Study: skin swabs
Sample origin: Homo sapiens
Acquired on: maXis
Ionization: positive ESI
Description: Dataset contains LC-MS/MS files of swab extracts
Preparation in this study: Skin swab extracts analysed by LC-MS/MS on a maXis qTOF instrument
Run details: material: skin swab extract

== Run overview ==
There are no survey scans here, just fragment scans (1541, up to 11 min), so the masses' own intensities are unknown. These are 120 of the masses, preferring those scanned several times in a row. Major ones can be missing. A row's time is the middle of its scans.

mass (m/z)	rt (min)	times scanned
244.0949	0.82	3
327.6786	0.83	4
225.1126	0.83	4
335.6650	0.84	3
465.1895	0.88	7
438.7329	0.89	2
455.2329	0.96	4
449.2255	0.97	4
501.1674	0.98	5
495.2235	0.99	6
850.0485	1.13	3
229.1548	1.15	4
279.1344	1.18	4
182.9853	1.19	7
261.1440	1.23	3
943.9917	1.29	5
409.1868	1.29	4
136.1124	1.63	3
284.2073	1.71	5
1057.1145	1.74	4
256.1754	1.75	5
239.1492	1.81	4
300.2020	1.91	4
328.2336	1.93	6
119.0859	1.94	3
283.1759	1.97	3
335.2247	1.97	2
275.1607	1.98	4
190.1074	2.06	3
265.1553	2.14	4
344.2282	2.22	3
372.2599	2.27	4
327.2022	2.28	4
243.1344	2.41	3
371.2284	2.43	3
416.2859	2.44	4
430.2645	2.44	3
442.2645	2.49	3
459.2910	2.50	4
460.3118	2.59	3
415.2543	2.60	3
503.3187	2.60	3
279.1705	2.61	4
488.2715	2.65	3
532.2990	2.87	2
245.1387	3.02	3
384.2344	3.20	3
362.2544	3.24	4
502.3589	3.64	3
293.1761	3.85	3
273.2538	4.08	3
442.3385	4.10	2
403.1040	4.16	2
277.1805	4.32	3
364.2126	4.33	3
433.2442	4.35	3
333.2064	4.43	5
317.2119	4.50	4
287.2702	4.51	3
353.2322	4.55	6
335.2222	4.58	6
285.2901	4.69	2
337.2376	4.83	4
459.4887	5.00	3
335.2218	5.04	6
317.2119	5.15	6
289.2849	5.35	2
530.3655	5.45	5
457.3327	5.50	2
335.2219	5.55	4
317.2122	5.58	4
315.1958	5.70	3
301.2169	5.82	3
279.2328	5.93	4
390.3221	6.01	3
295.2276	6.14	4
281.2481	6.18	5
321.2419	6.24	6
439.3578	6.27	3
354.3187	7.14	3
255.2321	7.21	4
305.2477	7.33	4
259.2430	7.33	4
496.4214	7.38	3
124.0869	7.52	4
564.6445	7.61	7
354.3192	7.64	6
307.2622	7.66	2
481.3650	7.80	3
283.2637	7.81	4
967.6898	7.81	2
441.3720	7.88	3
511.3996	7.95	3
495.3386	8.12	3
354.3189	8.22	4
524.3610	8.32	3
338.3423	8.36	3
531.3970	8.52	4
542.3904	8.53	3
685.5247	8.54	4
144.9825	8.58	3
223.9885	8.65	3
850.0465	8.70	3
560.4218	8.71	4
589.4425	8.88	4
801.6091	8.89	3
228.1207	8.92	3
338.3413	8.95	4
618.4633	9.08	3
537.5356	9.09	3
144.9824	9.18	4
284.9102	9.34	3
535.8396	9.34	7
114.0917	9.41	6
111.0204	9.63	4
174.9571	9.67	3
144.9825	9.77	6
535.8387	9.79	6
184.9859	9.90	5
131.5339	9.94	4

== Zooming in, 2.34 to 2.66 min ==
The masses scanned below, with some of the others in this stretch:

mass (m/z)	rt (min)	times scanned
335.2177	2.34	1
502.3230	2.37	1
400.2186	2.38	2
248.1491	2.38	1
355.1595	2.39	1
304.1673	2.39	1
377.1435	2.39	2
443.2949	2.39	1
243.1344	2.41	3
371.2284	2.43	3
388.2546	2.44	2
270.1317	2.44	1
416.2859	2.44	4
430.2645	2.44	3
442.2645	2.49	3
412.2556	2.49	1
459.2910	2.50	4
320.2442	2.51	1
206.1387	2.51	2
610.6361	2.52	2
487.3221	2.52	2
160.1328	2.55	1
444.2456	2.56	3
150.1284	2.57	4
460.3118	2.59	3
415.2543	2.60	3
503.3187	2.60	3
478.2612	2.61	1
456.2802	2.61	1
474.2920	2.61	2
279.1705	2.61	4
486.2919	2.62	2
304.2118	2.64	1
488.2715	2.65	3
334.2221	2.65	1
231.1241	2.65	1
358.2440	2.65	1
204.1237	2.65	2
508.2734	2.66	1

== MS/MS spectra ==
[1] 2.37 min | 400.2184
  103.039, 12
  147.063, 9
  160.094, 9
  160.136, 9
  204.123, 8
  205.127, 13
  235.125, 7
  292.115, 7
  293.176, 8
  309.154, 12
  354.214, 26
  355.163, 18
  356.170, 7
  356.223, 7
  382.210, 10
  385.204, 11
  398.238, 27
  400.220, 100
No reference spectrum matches. No confident formula. Neutral losses: H2O to 382.210, C2H7N to 355.163, CH2O2 to 354.214, C3H9NO2 to 309.154.

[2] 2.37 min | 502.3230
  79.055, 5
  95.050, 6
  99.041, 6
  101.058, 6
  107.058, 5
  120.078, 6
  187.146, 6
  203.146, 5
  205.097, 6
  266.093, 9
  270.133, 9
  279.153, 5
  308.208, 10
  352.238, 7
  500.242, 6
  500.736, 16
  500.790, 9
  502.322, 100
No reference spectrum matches. No confident formula. By mass alone: 79.055 C6H7+.

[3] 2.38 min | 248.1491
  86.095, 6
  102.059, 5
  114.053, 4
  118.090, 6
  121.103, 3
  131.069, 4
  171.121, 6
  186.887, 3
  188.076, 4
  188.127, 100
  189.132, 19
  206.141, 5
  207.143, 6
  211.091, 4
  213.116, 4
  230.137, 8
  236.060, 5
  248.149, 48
C11H22NO5+; most likely C11H21NO5 as [M+H]+. No structure assigned. A better scan would help confirm this. Confidence 0.78.
Peaks:
86.095 C5H12N+ (C6H10O5 lost)
131.069 C6H11O3+ (C5H11NO2 lost)
188.127 C9H18NO3+ (C2H4O2 lost)
206.141 C9H20NO4+ (C2H2O lost)
230.137 C11H20NO4+ (H2O lost)
248.149 C11H22NO5+ (precursor)

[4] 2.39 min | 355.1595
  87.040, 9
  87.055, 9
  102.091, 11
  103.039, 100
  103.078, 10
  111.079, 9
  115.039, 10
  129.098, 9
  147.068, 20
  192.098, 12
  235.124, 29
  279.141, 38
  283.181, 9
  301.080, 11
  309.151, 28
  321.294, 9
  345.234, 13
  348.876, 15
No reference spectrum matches. No confident formula. By mass alone: 103.039 C4H7O3+, 87.055 C3H7N2O+.

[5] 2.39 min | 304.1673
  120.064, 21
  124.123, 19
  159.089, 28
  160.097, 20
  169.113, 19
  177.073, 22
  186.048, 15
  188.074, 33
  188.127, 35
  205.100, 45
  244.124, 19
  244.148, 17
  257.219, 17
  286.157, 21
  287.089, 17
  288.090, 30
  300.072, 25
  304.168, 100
Ion formula probably C16H22N3O3+. A better scan would help confirm this.

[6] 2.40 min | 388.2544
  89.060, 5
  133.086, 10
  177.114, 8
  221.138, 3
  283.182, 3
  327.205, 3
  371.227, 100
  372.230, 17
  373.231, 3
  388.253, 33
[M+NH4]+ of C16H34O9, probably Octaethylene glycol, OCCOCCOCCOCCOCCOCCOCCOCCO. Confidence 0.89. Class: Organooxygen compounds.
Peaks:
89.060 C4H9O2+ (*CCOCCO)
133.086 C6H13O3+ (*CCOCCOCCO)
177.114 C8H17O4+ (*CCOCCOCCOCCO)
371.227 C16H35O9+ (NH3 lost)
388.253 C16H38NO9+ (precursor)
Possible structures for C16H34O9 [M+NH4]+ (probability):
Octaethylene glycol, OCCOCCOCCOCCOCCOCCOCCOCCO: 0.89
none of these: 0.11

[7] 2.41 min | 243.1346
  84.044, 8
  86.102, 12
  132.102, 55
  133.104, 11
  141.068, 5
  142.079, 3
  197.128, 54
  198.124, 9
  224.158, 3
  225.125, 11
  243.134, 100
The ion is C11H19N2O4+. Confidence 0.92. Class: Carboxylic acids and derivatives.
Peaks:
84.044 C4H6NO+ (C7H13NO3 lost)
132.102 C6H14NO2+ (C5H5NO2 lost)
197.128 C10H17N2O2+ (CH2O2 lost)
225.125 C11H17N2O3+ (H2O lost)
243.134 C11H19N2O4+ (precursor)

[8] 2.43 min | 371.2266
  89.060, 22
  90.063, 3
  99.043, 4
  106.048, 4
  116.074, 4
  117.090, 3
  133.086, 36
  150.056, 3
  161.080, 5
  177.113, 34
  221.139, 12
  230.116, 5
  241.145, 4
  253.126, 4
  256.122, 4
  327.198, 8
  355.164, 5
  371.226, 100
Elutes with scan 6, and together they fit one molecule, C16H34O9, as [M+NH4]+ there and [M+H]+ here. So this ion is probably C16H35O9+.
Peaks:
89.060 C4H9O2+
99.043 C5H7O2+
117.090 C6H13O2+
133.086 C6H13O3+
161.080 C7H13O4+
177.113 C8H17O4+ (C8H18O5 lost)
221.139 C10H21O5+ (C6H14O4 lost)
241.145 C13H21O4+
253.126 C10H21O7+ (C6H14O2 lost)
327.198 C14H31O8+ (C2H4O lost)
371.226 C16H35O9+ (precursor)

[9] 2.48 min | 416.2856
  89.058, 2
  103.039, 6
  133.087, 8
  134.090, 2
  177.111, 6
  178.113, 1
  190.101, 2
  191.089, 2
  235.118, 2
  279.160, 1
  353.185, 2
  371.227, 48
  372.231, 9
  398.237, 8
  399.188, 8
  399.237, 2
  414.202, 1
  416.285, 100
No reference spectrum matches. No confident formula. Neutral losses: C2H7N to 371.227. By mass alone: 103.039 C4H7O3+.

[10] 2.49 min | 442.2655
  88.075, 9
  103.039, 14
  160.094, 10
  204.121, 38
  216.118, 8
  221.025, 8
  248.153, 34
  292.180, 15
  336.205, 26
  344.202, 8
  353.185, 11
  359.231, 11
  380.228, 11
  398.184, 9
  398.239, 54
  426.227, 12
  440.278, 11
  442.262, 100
Ion formula probably C19H40NO10+. A better scan would help confirm this.

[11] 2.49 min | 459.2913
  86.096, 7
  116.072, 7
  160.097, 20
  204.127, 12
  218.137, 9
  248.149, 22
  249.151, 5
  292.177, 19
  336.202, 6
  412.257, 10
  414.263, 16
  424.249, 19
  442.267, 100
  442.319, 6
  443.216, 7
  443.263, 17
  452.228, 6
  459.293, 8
Ion formula probably C19H43N2O10+. Another ion of the same compound would help confirm this. Confidence 0.72.
Peaks:
86.096 C5H12N+
116.072 C5H10NO2+
160.097 C7H14NO3+
218.137 C10H20NO4+
248.149 C11H22NO5+
412.257 C18H38NO9+ (CH5NO lost)
442.267 C19H40NO10+ (NH3 lost)
443.263 C18H39N2O10+ (CH4 lost)
459.293 C19H43N2O10+ (precursor)

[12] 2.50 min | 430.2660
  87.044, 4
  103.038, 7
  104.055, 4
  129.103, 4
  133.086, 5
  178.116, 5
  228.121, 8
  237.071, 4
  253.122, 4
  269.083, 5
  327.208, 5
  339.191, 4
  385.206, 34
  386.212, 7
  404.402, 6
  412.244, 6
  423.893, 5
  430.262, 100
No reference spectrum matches. No confident formula. Neutral losses: C2H7N to 385.206. By mass alone: 103.038 C4H7O3+, 87.044 C4H7O2+.

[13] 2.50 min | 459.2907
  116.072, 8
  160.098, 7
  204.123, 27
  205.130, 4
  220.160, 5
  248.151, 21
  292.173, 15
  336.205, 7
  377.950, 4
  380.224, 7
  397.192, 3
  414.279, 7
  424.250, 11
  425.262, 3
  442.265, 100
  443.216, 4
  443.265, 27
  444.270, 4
Ion formula probably C19H43N2O10+. Another ion of the same compound would help confirm this. Confidence 0.72.
Peaks:
116.072 C5H10NO2+
160.098 C7H14NO3+
204.123 C9H18NO4+
248.151 C11H22NO5+
380.224 C17H34NO8+
424.250 C19H38NO9+ (H2O + NH3 lost)
442.265 C19H40NO10+ (NH3 lost)
443.265 C18H39N2O10+ (CH4 lost)

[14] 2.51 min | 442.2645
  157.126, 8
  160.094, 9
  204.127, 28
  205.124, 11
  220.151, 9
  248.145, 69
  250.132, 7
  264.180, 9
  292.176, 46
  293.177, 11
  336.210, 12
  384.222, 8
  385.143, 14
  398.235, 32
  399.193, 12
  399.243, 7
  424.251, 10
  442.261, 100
Ion formula probably C19H40NO10+. A better scan would help confirm this.

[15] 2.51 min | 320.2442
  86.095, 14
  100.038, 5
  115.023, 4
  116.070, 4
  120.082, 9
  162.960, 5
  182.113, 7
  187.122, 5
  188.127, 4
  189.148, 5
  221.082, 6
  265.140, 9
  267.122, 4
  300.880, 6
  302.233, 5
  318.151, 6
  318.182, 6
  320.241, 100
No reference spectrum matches. No confident formula. Neutral losses: H2O to 302.233. By mass alone: 116.070 C5H10NO2+, 86.095 C5H12N+. Possible markers: 86.095 (leucine or isoleucine immonium).

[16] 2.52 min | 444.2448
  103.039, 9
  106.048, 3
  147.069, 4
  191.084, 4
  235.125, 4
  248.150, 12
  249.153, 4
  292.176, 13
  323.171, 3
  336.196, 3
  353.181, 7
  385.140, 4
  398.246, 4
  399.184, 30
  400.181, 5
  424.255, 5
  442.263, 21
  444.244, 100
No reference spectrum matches. No confident formula. Neutral losses: C2H7N to 399.184, C3H9NO2 to 353.181. By mass alone: 106.048 C3H8NO3+, 103.039 C4H7O3+.

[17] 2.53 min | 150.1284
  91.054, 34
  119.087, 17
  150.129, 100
Ion formula probably C10H16N+. Confidence 0.78.
Peaks:
91.054 C7H7+ (C3H9N lost)
119.087 C9H11+ (CH5N lost)
150.129 C10H16N+ (precursor)

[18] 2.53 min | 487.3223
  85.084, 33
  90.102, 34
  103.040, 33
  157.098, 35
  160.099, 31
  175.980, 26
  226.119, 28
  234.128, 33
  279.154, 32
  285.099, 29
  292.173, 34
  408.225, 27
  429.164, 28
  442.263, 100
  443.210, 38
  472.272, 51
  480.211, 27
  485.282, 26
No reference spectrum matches. No confident formula. Neutral losses: C2H7N to 442.263. By mass alone: 90.102 C3H12N3+.

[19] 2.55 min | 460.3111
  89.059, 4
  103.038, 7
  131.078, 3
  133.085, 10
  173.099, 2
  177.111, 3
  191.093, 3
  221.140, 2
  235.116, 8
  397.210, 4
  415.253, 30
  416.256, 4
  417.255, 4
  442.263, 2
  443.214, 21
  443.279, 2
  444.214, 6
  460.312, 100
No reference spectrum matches. No confident formula. Neutral losses: C2H7N to 415.253. By mass alone: 103.038 C4H7O3+, 89.059 C4H9O2+.

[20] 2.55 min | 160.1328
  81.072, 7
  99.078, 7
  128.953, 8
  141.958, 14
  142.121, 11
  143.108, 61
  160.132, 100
Ion formula probably C8H18NO2+. This spectrum alone may not be enough to confirm it. Confidence 0.55.
Peaks:
142.121 C8H16NO+ (H2O lost)
143.108 C8H15O2+ (NH3 lost)
160.132 C8H18NO2+ (precursor)

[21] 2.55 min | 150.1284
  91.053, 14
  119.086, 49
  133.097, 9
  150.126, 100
The ion is C10H16N+. Confidence 1.00. Class: Benzene and substituted derivatives.
Peaks:
91.053 C7H7+ (C3H9N lost)
119.086 C9H11+ (CH5N lost)
150.126 C10H16N+ (precursor)

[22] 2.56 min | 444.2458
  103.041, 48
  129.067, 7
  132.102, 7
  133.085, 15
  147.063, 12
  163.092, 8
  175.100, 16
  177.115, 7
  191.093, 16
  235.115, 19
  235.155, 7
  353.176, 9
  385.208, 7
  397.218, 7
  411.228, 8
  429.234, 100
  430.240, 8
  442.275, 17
Ion formula probably C19H34N5O7+. This spectrum alone may not be enough to confirm it. Confidence 0.59.
Peaks:
129.067 C5H9N2O2+
132.102 C6H14NO2+
133.085 C6H13O3+
177.115 C9H13N4+
385.208 C17H29N4O6+ (C2H5NO lost)

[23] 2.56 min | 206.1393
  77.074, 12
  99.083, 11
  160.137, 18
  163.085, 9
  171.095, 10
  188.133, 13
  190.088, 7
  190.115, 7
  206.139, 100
The ion is C9H20NO4+. A better scan would help confirm this.

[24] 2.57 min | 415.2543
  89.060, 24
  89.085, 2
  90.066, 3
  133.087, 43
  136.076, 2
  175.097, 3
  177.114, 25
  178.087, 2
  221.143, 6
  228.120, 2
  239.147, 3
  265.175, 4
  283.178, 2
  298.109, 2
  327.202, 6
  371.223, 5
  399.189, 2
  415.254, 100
Formula C18H38O10, ion [M+H]+. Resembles Nonaethylene glycol (OCCOCCOCCOCCOCCOCCOCCOCCOCCO) but not peak for peak; possibly an isomer. Class: Organic oxygen compounds > Organooxygen compounds.
Peaks:
89.060 C4H9O2+
133.087 C6H13O3+
175.097 C8H15O4+
177.114 C8H17O4+
239.147 C10H23O6+ (C8H16O4 lost)
283.178 C12H27O7+ (C6H12O3 lost)
327.202 C14H31O8+ (C4H8O2 lost)
415.254 C18H39O10+ (precursor)

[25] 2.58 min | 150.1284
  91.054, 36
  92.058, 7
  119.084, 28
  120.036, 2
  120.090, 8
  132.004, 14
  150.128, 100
The ion is C10H16N+. A better scan would help confirm this.

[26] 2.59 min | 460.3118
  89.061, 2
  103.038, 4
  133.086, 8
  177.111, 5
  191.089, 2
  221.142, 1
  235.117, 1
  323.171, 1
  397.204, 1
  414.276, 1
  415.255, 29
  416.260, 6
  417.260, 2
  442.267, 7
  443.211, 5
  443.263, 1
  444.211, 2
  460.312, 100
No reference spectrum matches. No confident formula. Neutral losses: C2H7N to 415.255. By mass alone: 103.038 C4H7O3+, 89.061 C4H9O2+.

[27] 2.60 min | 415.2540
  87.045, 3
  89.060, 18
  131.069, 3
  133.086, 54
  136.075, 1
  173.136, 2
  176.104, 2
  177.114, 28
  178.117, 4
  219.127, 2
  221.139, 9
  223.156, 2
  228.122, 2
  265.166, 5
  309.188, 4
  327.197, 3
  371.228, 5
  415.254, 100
Level 2: Nonaethylene glycol | C18H38O10 | [M+H]+ | OCCOCCOCCOCCOCCOCCOCCOCCOCCO. Belongs to Organic oxygen compounds > Organooxygen compounds.
Peaks:
87.045 C4H7O2+
89.060 C4H9O2+ (*CCOCCO)
131.069 C6H11O3+
133.086 C6H13O3+ (*CCOCCOCCO)
177.114 C8H17O4+ (*CCOCCOCCOCCO)
221.139 C10H21O5+ (*CCOCCOCCOCCOCCO)
223.156 C10H23O5+ (*CCOCCOCCOCCOCCO)
265.166 C12H25O6+ (*CCOCCOCCOCCOCCOCCO)
309.188 C14H29O7+ (*CCOCCOCCOCCOCCOCCOCCO)
371.228 C16H35O9+ (C2H4O lost)
415.254 C18H39O10+ (precursor)

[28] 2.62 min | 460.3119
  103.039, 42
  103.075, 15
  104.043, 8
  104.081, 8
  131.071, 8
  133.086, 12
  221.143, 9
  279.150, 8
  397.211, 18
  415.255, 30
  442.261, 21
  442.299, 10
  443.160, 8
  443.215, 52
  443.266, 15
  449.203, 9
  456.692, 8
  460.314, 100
Ion formula probably C20H46NO10+. This spectrum alone may not be enough to confirm it.

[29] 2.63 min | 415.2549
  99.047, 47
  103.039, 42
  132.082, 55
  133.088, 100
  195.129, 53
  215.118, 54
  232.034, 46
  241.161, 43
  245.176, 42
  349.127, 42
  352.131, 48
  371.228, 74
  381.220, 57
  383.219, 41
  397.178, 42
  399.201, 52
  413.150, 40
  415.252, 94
The ion is C18H39O10+. A better scan would help confirm this. Much of the strong signal is not assigned to this ion.

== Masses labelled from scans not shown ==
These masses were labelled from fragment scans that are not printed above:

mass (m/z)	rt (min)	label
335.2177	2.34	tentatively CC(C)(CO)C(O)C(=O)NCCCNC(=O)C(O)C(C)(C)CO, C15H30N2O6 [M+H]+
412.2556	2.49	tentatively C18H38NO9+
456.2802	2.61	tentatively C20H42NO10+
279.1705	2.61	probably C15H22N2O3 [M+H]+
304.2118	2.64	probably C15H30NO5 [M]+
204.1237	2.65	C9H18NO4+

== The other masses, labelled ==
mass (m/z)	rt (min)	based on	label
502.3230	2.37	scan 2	unlabelled
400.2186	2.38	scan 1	unlabelled
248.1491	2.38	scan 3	probably C11H21NO5 [M+H]+
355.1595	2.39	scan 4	unlabelled
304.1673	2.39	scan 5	tentatively C16H22N3O3+
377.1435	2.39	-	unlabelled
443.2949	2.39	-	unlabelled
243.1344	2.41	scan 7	C11H19N2O4+
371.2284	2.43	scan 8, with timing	probably [M+H]+ of the molecule that gives 388.2546 (likely Octaethylene glycol), usually a lab contaminant
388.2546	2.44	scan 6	likely Octaethylene glycol, C16H34O9 [M+NH4]+, usually a lab contaminant
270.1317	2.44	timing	probably [M+Na]+ of the molecule that gives 248.1491 (C11H21NO5)
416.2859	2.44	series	probably a PEG-type polymer or detergent, one of a series 44.026 Da apart in neutral mass
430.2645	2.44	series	probably a PEG-type polymer or detergent, one of a series 44.026 Da apart in neutral mass
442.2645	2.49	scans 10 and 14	tentatively C19H40NO10+
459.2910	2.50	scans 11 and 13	tentatively C19H43N2O10+
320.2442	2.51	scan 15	unlabelled
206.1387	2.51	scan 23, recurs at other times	probably C9H20NO4+ (perhaps background, or a peak's tail)
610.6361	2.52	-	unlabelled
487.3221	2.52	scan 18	unlabelled
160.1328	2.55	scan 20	tentatively C8H18NO2+
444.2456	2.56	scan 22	tentatively C19H34N5O7+
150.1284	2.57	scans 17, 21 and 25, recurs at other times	tentatively C10H16N+ (perhaps background, or a peak's tail)
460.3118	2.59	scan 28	tentatively C20H46NO10+, in a PEG-type series, so probably a contaminant
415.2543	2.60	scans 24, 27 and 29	putatively Nonaethylene glycol, C18H38O10 [M+H]+, usually a lab contaminant
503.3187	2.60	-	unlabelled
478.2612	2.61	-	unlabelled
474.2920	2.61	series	probably a PEG-type polymer or detergent, one of a series 44.026 Da apart in neutral mass
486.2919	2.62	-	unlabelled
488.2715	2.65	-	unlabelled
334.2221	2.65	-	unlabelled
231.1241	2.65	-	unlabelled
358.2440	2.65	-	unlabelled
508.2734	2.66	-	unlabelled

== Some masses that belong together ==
- At 2.38 min, 2 masses probably come from one molecule, C11H21NO5: 248.1491 [M+H]+ and 270.1317 [M+Na]+.
- At 2.44 min, 2 masses probably come from one molecule, likely Octaethylene glycol (C16H34O9), usually a lab contaminant: 388.2546 [M+NH4]+ and 371.2284 [M+H]+.